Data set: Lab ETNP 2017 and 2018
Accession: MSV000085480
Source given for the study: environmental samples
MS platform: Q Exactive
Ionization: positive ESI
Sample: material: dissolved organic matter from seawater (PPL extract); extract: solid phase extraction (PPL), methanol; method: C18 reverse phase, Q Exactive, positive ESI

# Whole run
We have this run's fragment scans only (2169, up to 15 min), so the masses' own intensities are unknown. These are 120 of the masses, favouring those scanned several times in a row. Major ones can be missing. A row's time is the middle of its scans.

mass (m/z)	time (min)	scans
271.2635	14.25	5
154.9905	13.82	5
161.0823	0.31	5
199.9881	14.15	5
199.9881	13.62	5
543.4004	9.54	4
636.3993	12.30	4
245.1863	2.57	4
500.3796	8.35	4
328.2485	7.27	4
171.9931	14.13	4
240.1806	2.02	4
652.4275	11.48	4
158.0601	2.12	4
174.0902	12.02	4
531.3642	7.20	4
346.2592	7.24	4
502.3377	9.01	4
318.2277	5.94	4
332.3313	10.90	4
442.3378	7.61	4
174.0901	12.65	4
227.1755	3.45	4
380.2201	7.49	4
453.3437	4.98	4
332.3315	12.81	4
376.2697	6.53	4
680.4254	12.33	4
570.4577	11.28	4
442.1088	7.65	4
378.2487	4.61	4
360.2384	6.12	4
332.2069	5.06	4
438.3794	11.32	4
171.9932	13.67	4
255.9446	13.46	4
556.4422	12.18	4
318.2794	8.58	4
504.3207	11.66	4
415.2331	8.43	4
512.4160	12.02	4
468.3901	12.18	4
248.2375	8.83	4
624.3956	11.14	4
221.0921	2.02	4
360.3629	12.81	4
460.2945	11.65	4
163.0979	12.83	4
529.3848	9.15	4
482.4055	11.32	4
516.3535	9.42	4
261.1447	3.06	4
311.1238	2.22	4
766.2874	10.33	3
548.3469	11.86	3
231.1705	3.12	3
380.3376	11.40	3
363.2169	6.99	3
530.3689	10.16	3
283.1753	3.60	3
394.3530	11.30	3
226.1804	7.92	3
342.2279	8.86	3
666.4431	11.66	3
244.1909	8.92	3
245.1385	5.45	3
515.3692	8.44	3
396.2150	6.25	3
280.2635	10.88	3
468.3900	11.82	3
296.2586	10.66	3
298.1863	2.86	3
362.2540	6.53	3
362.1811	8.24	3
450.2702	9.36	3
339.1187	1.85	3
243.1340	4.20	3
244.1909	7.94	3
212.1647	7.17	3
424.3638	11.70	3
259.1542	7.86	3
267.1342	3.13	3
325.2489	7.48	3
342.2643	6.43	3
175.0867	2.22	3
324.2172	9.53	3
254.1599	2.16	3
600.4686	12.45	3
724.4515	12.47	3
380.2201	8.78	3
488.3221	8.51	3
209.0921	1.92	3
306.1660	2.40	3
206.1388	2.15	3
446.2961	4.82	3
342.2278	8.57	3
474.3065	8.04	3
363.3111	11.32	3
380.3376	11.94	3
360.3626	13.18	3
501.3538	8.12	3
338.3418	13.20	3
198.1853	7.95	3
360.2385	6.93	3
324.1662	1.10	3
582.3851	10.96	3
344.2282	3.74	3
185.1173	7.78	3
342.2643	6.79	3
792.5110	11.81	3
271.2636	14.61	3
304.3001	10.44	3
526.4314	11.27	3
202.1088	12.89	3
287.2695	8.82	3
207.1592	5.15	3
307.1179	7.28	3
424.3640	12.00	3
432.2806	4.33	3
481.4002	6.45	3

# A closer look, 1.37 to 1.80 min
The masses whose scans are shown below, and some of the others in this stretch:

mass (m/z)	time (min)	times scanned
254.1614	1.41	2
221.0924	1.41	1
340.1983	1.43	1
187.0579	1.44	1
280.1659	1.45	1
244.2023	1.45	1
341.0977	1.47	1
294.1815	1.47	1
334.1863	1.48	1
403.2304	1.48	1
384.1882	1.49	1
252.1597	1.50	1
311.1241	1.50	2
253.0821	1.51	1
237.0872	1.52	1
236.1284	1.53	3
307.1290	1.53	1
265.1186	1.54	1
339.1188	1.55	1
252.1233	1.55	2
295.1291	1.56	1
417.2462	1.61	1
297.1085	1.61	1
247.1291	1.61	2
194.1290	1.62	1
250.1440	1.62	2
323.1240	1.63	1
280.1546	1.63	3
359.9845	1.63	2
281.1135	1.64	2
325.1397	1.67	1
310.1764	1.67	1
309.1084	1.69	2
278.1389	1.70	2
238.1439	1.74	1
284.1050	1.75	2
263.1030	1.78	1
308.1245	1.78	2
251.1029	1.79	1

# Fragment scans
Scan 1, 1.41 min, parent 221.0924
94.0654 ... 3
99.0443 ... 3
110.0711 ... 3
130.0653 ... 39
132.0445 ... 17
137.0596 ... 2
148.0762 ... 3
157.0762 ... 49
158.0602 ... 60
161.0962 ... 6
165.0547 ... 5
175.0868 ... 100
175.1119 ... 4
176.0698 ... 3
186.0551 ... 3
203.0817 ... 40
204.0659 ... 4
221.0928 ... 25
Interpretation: Tentatively Oxindolylalanine, NC(CC1C(=O)Nc2ccccc21)C(=O)O (C11H12N2O3, [M+H]+).
Peak assignments:
- 130.0653: C9H8N+ (loss of C2H5NO3)
- 132.0445: C8H6NO+ (loss of C3H7NO2)
- 157.0762: C10H9N2+ (loss of CH2O2 + H2O)
- 158.0602: C10H8NO+ (loss of CH5NO2)
- 165.0547: C9H9O3+ (loss of C2H4N2)
- 175.0868: C10H11N2O+ (loss of CH2O2)
- 203.0817: C11H11N2O2+ (loss of H2O)
- 204.0659: C11H10NO3+ (loss of NH3)
- 221.0928: precursor
Structure candidates for C11H12N2O3 [M+H]+, most likely first:
- Oxindolylalanine, NC(CC1C(=O)Nc2ccccc21)C(=O)O, p=0.62
- O=C(O)C1CC2c3ccccc3NOC2N1, p=0.04
- 2-(3-amino-2-oxo-3,4-dihydro-1H-quinolin-4-yl)acetic acid, NC1C(=O)Nc2ccccc2C1CC(=O)O, p=0.04
- O=C(O)C1CC2(O)c3ccccc3NC2N1, p=0.03
- other, p=0.27

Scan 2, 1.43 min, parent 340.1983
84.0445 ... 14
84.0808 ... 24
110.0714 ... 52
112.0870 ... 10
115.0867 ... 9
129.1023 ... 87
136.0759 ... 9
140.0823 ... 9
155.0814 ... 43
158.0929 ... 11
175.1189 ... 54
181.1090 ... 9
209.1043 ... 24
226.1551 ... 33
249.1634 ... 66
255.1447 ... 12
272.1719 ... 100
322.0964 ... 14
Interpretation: Ion formula probably C15H26N5O4+.
Peak assignments:
- 84.0445: C4H6NO+
- 84.0808: C5H10N+
- 110.0714: C5H8N3+
- 112.0870: C5H10N3+
- 115.0867: C5H11N2O+
- 129.1023: C6H13N2O+
- 136.0759: C8H10NO+
- 140.0823: C6H10N3O+
- 155.0814: C7H11N2O2+
- 158.0929: C6H12N3O2+
- 175.1189: C6H15N4O2+
- 181.1090: C8H13N4O+
- 209.1043: C9H13N4O2+
- 226.1551: C11H20N3O2+
- 255.1447: C11H19N4O3+ (loss of C4H7NO)
- 272.1719: C11H22N5O3+ (loss of C4H4O)

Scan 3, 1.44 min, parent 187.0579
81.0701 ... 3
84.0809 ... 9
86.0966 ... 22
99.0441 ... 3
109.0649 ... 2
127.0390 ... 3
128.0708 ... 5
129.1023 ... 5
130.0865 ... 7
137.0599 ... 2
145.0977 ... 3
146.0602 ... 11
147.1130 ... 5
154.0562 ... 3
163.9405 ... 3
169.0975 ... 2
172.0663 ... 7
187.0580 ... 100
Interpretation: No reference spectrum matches. No confident formula.

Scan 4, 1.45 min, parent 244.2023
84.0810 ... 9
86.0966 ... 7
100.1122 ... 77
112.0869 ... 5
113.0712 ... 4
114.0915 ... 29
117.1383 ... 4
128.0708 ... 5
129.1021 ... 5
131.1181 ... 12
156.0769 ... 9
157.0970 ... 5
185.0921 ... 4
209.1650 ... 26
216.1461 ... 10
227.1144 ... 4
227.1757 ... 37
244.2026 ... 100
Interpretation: Ion C12H26N3O2+, likely [M+H]+ of C12H25N3O2; structure open.
Peak assignments:
- 84.0810: C5H10N+
- 86.0966: C5H12N+
- 100.1122: C6H14N+
- 112.0869: C5H10N3+
- 113.0712: C5H9N2O+
- 114.0915: C6H12NO+
- 117.1383: C6H17N2+
- 128.0708: C6H10NO2+
- 129.1021: C6H13N2O+
- 131.1181: C6H15N2O+
- 157.0970: C7H13N2O2+ (loss of C5H13N)
- 209.1650: C12H21N2O+ (loss of H2O + NH3)
- 227.1757: C12H23N2O2+ (loss of NH3)
- 244.2026: precursor
Structure candidates for C12H25N3O2 [M+H]+, most likely first:
- N'-(6-aminohexyl)hexanediamide, NCCCCCCNC(=O)CCCCC(N)=O, p=0.52
- other, p=0.48

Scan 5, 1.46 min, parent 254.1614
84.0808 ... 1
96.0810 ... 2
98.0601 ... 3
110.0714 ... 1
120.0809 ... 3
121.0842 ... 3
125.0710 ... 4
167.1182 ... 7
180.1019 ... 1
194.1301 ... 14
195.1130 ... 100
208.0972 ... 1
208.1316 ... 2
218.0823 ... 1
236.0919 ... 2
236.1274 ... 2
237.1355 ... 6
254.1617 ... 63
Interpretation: [M+H]+ of C11H19N5O2; a weak lead is Verpacamide A, NC(N)=NCCCC1NC(=O)C2CCCN2C1=O or something close to it. Likely class: Carboxylic acids and derivatives.
Peak assignments:
- 167.1182: C9H15N2O+ (loss of C2H5N3O)
- 195.1130: C10H15N2O2+ (loss of CH5N3)
- 237.1355: C11H17N4O2+ (loss of NH3)
- 254.1617: precursor

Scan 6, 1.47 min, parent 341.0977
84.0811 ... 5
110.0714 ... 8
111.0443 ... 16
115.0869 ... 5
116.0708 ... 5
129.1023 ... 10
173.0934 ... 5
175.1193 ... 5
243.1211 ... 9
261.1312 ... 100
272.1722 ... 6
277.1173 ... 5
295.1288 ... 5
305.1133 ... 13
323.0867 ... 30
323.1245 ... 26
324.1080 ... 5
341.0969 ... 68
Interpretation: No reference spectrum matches. No confident formula. Losses from the precursor: H2O to 323.0867, HPO3 to 261.1312. Fragments with one fitting formula: 129.1023 C6H13N2O+, 116.0708 C5H10NO2+, 111.0443 C6H7O2+, 110.0714 C5H8N3+, 84.0811 C5H10N+.

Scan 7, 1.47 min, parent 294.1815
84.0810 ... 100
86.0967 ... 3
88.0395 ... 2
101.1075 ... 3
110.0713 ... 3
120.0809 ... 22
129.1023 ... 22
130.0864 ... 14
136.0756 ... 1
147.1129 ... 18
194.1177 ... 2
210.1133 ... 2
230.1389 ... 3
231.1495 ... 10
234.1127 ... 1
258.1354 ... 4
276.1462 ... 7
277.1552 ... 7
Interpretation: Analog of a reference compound (NCCCCC(NC(=O)Cc1ccccc1)C(=O)O); mass difference +29.0265, +CH3N. Ion C15H24N3O3+, neutral C15H23N3O3. The formula is firmer than the structure.
Peak assignments:
- 84.0810: C5H10N+
- 101.1075: C5H13N2+
- 120.0809: C8H10N+
- 129.1023: C6H13N2O+
- 130.0864: C6H12NO2+
- 136.0756: C8H10NO+
- 147.1129: C6H15N2O2+
- 231.1495: C14H19N2O+ (loss of CH5NO2)
- 277.1552: C15H21N2O3+ (loss of NH3)

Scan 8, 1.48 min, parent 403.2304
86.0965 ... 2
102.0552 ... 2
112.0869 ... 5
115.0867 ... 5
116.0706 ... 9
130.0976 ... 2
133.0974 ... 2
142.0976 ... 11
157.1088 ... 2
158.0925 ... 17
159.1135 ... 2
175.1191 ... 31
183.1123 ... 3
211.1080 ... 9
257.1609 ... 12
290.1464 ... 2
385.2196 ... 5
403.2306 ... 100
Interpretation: Ion C16H31N6O6+, likely [M+H]+ of C16H30N6O6; structure open.
Peak assignments:
- 86.0965: C5H12N+
- 102.0552: C4H8NO2+
- 112.0869: C5H10N3+
- 115.0867: C5H11N2O+
- 116.0706: C5H10NO2+
- 130.0976: C5H12N3O+
- 133.0974: C5H13N2O2+
- 142.0976: C6H12N3O+
- 157.1088: C6H13N4O+
- 158.0925: C6H12N3O2+
- 159.1135: C7H15N2O2+
- 175.1191: C6H15N4O2+
- 183.1123: C9H15N2O2+
- 211.1080: C10H15N2O3+
- 257.1609: C11H21N4O3+
- 290.1464: C10H20N5O5+
- 385.2196: C16H29N6O5+ (loss of H2O)
- 403.2306: precursor
Structure candidates for C16H30N6O6 [M+H]+, most likely first:
- glutamylvalylarginine, CC(C)C(NC(=O)C(N)CCC(=O)O)C(=O)NC(CCCN=C(N)N)C(=O)O, p=0.28
- other, p=0.72

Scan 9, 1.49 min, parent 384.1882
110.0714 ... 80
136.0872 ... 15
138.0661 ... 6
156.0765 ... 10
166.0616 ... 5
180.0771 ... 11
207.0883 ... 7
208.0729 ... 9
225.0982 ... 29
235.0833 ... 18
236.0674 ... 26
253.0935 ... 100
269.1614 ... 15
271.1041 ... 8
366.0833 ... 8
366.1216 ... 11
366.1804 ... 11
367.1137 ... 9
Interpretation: Ion C16H26N5O6+, likely [M+H]+ of C16H25N5O6; structure open. Likely class: Polypeptides.
Peak assignments:
- 110.0714: C5H8N3+
- 136.0872: C7H10N3+
- 138.0661: C6H8N3O+
- 156.0765: C6H10N3O2+
- 166.0616: C7H8N3O2+
- 180.0771: C8H10N3O2+
- 207.0883: C9H11N4O2+
- 225.0982: C9H13N4O3+
- 235.0833: C10H11N4O3+
- 236.0674: C10H10N3O4+
- 253.0935: C10H13N4O4+
- 269.1614: C12H21N4O3+
- 271.1041: C10H15N4O5+

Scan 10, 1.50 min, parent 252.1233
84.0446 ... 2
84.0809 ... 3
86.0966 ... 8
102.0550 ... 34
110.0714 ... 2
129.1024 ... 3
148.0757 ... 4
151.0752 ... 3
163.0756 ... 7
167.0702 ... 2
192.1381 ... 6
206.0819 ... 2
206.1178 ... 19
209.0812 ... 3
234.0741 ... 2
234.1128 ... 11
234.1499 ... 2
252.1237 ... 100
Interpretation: Ion C13H18NO4+, likely [M+H]+ of C13H17NO4; structure open.
Peak assignments:
- 84.0446: C4H6NO+
- 84.0809: C5H10N+
- 86.0966: C5H12N+
- 102.0550: C4H8NO2+
- 148.0757: C9H10NO+
- 151.0752: C9H11O2+
- 163.0756: C10H11O2+ (loss of C3H7NO2)
- 167.0702: C9H11O3+ (loss of C4H7NO)
- 206.0819: C11H12NO3+ (loss of C2H6O)
- 206.1178: C12H16NO2+ (loss of CH2O2)
- 209.0812: C11H13O4+ (loss of C2H5N)
- 234.1128: C13H16NO3+ (loss of H2O)
- 252.1237: precursor

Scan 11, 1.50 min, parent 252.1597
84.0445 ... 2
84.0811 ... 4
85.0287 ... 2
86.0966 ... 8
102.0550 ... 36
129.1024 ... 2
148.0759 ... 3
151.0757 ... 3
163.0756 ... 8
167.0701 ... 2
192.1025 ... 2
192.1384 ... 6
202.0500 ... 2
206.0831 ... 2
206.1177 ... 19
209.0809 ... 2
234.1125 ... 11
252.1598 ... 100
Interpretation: Composition C14H22NO3+; not identified further.
Peak assignments:
- 84.0445: C4H6NO+
- 84.0811: C5H10N+
- 85.0287: C4H5O2+
- 86.0966: C5H12N+
- 102.0550: C4H8NO2+
- 148.0759: C9H10NO+
- 151.0757: C9H11O2+
- 163.0756: C10H11O2+ (loss of C4H11NO)
- 167.0701: C9H11O3+ (loss of C5H11N)
- 192.1025: C11H14NO2+ (loss of C3H8O)
- 192.1384: C12H18NO+ (loss of C2H4O2)
- 206.1177: C12H16NO2+ (loss of C2H6O)
- 252.1598: precursor
Structure candidates for C14H21NO3 [M+H]+, most likely first:
- COc1cc(CCNC(C)CC(C)=O)ccc1O, p=0.10
- other, p=0.90

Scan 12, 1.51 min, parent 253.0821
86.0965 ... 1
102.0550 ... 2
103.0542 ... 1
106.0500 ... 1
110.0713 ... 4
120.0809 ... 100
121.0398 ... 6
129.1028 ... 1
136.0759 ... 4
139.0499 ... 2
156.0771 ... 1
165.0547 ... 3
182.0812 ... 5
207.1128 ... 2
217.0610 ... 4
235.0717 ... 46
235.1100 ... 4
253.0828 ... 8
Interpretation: Ion C11H13N2O5+, likely [M+H]+ of C11H12N2O5; structure open.
Peak assignments:
- 120.0809: C8H10N+
- 121.0398: C6H5N2O+
- 182.0812: C9H12NO3+ (loss of C2HNO2)
- 217.0610: C11H9N2O3+ (loss of 2 H2O)
- 235.0717: C11H11N2O4+ (loss of H2O)
- 253.0828: precursor
Structure candidates for C11H12N2O5 [M+H]+, most likely first:
- O=C(O)CCCC(=O)Nc1ncccc1C(=O)O (in silico), p=0.15
- other, p=0.85

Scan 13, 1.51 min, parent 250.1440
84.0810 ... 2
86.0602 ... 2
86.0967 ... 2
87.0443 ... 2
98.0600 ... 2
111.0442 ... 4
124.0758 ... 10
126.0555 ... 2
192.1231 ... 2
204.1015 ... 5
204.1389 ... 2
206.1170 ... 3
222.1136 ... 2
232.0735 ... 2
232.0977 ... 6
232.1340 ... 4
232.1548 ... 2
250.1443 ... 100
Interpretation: Composition C14H20NO3+; not identified further.
Peak assignments:
- 84.0810: C5H10N+
- 86.0602: C4H8NO+
- 86.0967: C5H12N+
- 87.0443: C4H7O2+
- 98.0600: C5H8NO+
- 111.0442: C6H7O2+
- 124.0758: C7H10NO+
- 126.0555: C6H8NO2+
- 204.1015: C12H14NO2+ (loss of C2H6O)
- 204.1389: C13H18NO+ (loss of CH2O2)
- 206.1170: C12H16NO2+ (loss of C2H4O)
- 222.1136: C12H16NO3+ (loss of C2H4)
- 232.1340: C14H18NO2+ (loss of H2O)
- 250.1443: precursor

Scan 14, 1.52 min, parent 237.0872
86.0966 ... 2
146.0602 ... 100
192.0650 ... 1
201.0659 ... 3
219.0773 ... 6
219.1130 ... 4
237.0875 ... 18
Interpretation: Composition C11H13N2O4+; not identified further.
Peak assignments:
- 146.0602: C9H8NO+ (loss of C2H5NO3)
- 219.0773: C11H11N2O3+ (loss of H2O)
- 237.0875: precursor

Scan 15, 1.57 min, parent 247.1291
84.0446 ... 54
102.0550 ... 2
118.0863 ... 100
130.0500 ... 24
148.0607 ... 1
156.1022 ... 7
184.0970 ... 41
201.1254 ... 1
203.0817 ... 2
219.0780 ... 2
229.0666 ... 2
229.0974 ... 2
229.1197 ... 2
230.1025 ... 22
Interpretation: Likely gamma-glutamylvaline, CC(C)C(NC(=O)CCC(N)C(=O)O)C(=O)O (C10H18N2O5, [M+H]+). Likely class: Carboxylic acids and derivatives.
Peak assignments:
- 84.0446: C4H6NO+
- 118.0863: C5H12NO2+ (*NC(C(=O)O)C(C)C)
- 130.0500: C5H8NO3+ (*C(=O)CCC(N)C(=O)O)
- 156.1022: C8H14NO2+ (loss of C2H5NO3)
- 184.0970: C9H14NO3+ (loss of CH5NO2)
- 230.1025: C10H16NO5+ (loss of NH3)
Structure candidates for C10H18N2O5 [M+H]+, most likely first:
- gamma-glutamylvaline, CC(C)C(NC(=O)CCC(N)C(=O)O)C(=O)O, p=0.72
- 2-amino-5-[[(1S)-1-carboxybutyl]amino]-5-oxopentanoic acid, CCCC(NC(=O)CCC(N)C(=O)O)C(=O)O, p=0.08
- other, p=0.20

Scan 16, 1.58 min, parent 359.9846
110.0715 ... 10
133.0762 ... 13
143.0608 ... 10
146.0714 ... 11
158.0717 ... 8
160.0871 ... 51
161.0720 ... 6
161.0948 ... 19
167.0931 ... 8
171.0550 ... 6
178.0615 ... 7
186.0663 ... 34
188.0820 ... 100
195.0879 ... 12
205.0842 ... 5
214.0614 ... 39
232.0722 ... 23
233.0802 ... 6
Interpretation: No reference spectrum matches. No confident formula. Fragments with one fitting formula: 158.0717 C9H8N3+, 146.0714 C8H8N3+, 143.0608 C9H7N2+, 133.0762 C8H9N2+, 110.0715 C5H8N3+.

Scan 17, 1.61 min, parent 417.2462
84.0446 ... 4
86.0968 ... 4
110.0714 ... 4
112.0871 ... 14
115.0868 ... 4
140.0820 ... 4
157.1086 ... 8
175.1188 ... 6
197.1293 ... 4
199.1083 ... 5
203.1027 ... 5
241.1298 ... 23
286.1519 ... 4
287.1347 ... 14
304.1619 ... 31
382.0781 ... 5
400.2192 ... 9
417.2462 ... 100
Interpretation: Ion C17H33N6O6+, likely [M+H]+ of C17H32N6O6; structure open.
Peak assignments:
- 84.0446: C4H6NO+
- 86.0968: C5H12N+
- 110.0714: C5H8N3+
- 112.0871: C5H10N3+
- 115.0868: C5H11N2O+
- 140.0820: C6H10N3O+
- 157.1086: C6H13N4O+
- 175.1188: C6H15N4O2+
- 197.1293: C10H17N2O2+
- 199.1083: C9H15N2O3+
- 203.1027: C8H15N2O4+
- 241.1298: C10H17N4O3+
- 286.1519: C11H20N5O4+
- 287.1347: C11H19N4O5+
- 304.1619: C11H22N5O5+
- 400.2192: C17H30N5O6+ (loss of NH3)
- 417.2462: precursor

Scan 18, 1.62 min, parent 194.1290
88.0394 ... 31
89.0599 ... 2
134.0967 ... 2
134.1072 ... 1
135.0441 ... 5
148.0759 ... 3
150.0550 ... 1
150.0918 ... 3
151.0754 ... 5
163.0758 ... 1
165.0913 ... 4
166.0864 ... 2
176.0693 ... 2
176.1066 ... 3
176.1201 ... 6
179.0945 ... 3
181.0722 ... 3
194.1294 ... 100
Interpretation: Ion formula probably C10H16N3O+. This spectrum alone may not be enough to confirm it.

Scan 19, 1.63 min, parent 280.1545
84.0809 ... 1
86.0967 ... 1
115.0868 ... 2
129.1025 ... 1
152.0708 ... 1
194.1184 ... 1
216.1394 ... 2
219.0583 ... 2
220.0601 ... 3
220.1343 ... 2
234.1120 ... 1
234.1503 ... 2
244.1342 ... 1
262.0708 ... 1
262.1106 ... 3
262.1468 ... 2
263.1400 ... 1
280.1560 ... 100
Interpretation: Composition C15H22NO4+; not identified further.
Peak assignments:
- 84.0809: C5H10N+
- 86.0967: C5H12N+
- 152.0708: C8H10NO2+
- 194.1184: C11H16NO2+ (loss of C4H6O2)
- 216.1394: C14H18NO+ (loss of CH2O2 + H2O)
- 220.1343: C13H18NO2+ (loss of C2H4O2)
- 234.1120: C13H16NO3+ (loss of C2H6O)
- 244.1342: C15H18NO2+ (loss of 2 H2O)
- 280.1560: precursor

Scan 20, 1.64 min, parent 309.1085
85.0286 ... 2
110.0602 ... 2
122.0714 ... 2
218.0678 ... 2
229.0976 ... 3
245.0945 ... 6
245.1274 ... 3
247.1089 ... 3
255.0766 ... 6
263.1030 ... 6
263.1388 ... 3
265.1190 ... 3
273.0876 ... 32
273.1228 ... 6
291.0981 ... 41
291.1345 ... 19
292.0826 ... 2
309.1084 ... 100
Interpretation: Ion C14H17N2O6+, likely [M+H]+ of C14H16N2O6; structure open.
Peak assignments:
- 85.0286: C4H5O2+
- 110.0602: C6H8NO+
- 229.0976: C13H13N2O2+ (loss of CH4O4)
- 247.1089: C13H15N2O3+ (loss of CH2O3)
- 255.0766: C14H11N2O3+ (loss of 3 H2O)
- 263.1030: C13H15N2O4+ (loss of CH2O2)
- 265.1190: C13H17N2O4+ (loss of CO2)
- 273.0876: C14H13N2O4+ (loss of 2 H2O)
- 291.0981: C14H15N2O5+ (loss of H2O)
- 292.0826: C14H14NO6+ (loss of NH3)
- 309.1084: precursor

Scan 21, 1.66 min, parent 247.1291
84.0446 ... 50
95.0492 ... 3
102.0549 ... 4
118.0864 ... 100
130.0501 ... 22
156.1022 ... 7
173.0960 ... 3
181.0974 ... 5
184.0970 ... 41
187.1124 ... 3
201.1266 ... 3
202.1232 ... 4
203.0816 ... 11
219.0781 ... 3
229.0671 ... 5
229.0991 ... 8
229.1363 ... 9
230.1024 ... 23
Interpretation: Tentatively gamma-glutamylvaline, CC(C)C(NC(=O)CCC(N)C(=O)O)C(=O)O (C10H18N2O5, [M+H]+). Likely class: Carboxylic acids and derivatives.
Peak assignments:
- 84.0446: C4H6NO+
- 102.0549: C4H8NO2+
- 118.0864: C5H12NO2+
- 130.0501: C5H8NO3+
- 156.1022: C8H14NO2+ (loss of C2H5NO3)
- 181.0974: C9H13N2O2+
- 184.0970: C9H14NO3+ (loss of CH5NO2)
- 230.1024: C10H16NO5+ (loss of NH3)
Structure candidates for C10H18N2O5 [M+H]+, most likely first:
- gamma-glutamylvaline, CC(C)C(NC(=O)CCC(N)C(=O)O)C(=O)O, p=0.70
- 2-amino-5-[[(1S)-1-carboxybutyl]amino]-5-oxopentanoic acid, CCCC(NC(=O)CCC(N)C(=O)O)C(=O)O, p=0.08
- other, p=0.22

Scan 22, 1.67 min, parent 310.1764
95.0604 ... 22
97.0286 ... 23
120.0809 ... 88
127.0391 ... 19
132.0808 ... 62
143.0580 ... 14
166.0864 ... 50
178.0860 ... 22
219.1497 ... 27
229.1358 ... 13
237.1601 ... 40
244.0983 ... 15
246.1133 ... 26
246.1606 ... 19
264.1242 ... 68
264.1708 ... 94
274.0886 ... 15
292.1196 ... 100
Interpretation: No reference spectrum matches. No confident formula. Losses from the precursor: CH2O2 to 264.1708, CH2O2 + H2O to 246.1606. Fragments with one fitting formula: 166.0864 C9H12NO2+, 132.0808 C9H10N+, 127.0391 C6H7O3+, 120.0809 C8H10N+, 97.0286 C5H5O2+, 95.0604 C5H7N2+. Possible markers: 120.0809 (phenylalanine immonium).

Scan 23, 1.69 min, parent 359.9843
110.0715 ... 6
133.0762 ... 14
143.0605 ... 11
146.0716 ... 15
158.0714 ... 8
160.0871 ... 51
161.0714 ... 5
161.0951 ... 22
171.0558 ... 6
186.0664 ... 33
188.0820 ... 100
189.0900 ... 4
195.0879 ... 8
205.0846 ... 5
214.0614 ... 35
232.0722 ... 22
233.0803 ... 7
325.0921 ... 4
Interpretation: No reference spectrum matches. No confident formula. Fragments with one fitting formula: 158.0714 C9H8N3+, 146.0716 C8H8N3+, 143.0605 C9H7N2+, 133.0762 C8H9N2+, 110.0715 C5H8N3+.

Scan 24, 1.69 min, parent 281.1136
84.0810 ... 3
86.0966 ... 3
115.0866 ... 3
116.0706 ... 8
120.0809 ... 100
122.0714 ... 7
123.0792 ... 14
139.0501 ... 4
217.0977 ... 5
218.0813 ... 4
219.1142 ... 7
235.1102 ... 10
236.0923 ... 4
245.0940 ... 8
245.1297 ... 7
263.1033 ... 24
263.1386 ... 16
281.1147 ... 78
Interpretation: Ion C13H17N2O5+, likely [M+H]+ of C13H16N2O5; structure open.
Peak assignments:
- 116.0706: C5H10NO2+
- 120.0809: C8H10N+
- 217.0977: C12H13N2O2+ (loss of CH2O2 + H2O)
- 263.1033: C13H15N2O4+ (loss of H2O)
- 281.1147: precursor

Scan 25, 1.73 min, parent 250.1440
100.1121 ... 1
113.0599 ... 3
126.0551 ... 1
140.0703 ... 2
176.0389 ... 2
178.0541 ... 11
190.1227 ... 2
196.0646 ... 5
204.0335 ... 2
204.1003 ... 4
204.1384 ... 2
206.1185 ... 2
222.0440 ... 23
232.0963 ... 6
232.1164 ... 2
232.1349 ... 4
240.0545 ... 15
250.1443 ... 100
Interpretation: Ion formula probably C14H20NO3+.

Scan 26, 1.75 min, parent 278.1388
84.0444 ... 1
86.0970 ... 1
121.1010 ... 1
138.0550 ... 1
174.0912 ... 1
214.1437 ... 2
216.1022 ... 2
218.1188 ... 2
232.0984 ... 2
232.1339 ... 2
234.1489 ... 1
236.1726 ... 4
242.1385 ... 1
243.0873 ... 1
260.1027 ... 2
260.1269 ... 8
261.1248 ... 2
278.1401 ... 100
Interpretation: Ion formula probably C15H20NO4+.

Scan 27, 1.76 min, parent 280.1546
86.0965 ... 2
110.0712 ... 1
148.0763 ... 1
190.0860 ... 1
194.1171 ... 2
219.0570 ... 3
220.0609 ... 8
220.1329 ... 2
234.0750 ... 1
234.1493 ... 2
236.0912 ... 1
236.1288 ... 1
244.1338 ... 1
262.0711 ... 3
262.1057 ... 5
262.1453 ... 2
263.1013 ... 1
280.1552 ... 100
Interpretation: Ion formula probably C15H22NO4+.

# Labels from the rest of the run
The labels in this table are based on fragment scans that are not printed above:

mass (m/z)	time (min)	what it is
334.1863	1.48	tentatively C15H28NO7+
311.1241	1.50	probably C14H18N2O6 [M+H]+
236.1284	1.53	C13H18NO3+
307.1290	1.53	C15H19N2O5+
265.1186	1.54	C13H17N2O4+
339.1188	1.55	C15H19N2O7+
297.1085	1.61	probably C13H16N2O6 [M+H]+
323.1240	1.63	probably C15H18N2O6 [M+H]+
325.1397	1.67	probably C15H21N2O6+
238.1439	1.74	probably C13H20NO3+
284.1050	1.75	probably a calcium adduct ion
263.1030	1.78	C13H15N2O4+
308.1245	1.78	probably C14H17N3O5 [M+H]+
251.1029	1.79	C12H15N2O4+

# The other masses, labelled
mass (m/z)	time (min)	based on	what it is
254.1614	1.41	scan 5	tentatively Verpacamide A or an isomer, C11H19N5O2 [M+H]+
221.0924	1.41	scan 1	tentatively Oxindolylalanine, C11H12N2O3 [M+H]+
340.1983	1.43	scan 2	tentatively C15H26N5O4+
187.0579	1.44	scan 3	unlabelled
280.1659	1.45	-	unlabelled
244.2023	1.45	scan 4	probably C12H25N3O2 [M+H]+
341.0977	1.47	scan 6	unlabelled
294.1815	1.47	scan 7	C15H24N3O3+
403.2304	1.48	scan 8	probably C16H30N6O6 [M+H]+
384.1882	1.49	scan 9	probably C16H25N5O6 [M+H]+
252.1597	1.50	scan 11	C14H22NO3+
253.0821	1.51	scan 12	probably C11H12N2O5 [M+H]+
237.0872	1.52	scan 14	C11H13N2O4+
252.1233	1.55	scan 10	probably C13H17NO4 [M+H]+
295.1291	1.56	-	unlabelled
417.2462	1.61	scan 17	probably C17H32N6O6 [M+H]+
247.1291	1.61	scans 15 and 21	likely gamma-glutamylvaline, C10H18N2O5 [M+H]+
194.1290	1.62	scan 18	tentatively C10H16N3O+
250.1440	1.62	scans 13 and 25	C14H20NO3+
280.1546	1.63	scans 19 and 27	C15H22NO4+
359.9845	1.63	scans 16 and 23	unlabelled
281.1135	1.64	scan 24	probably C13H16N2O5 [M+H]+
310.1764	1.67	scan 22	unlabelled
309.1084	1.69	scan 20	probably C14H16N2O6 [M+H]+
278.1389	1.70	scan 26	tentatively C15H20NO4+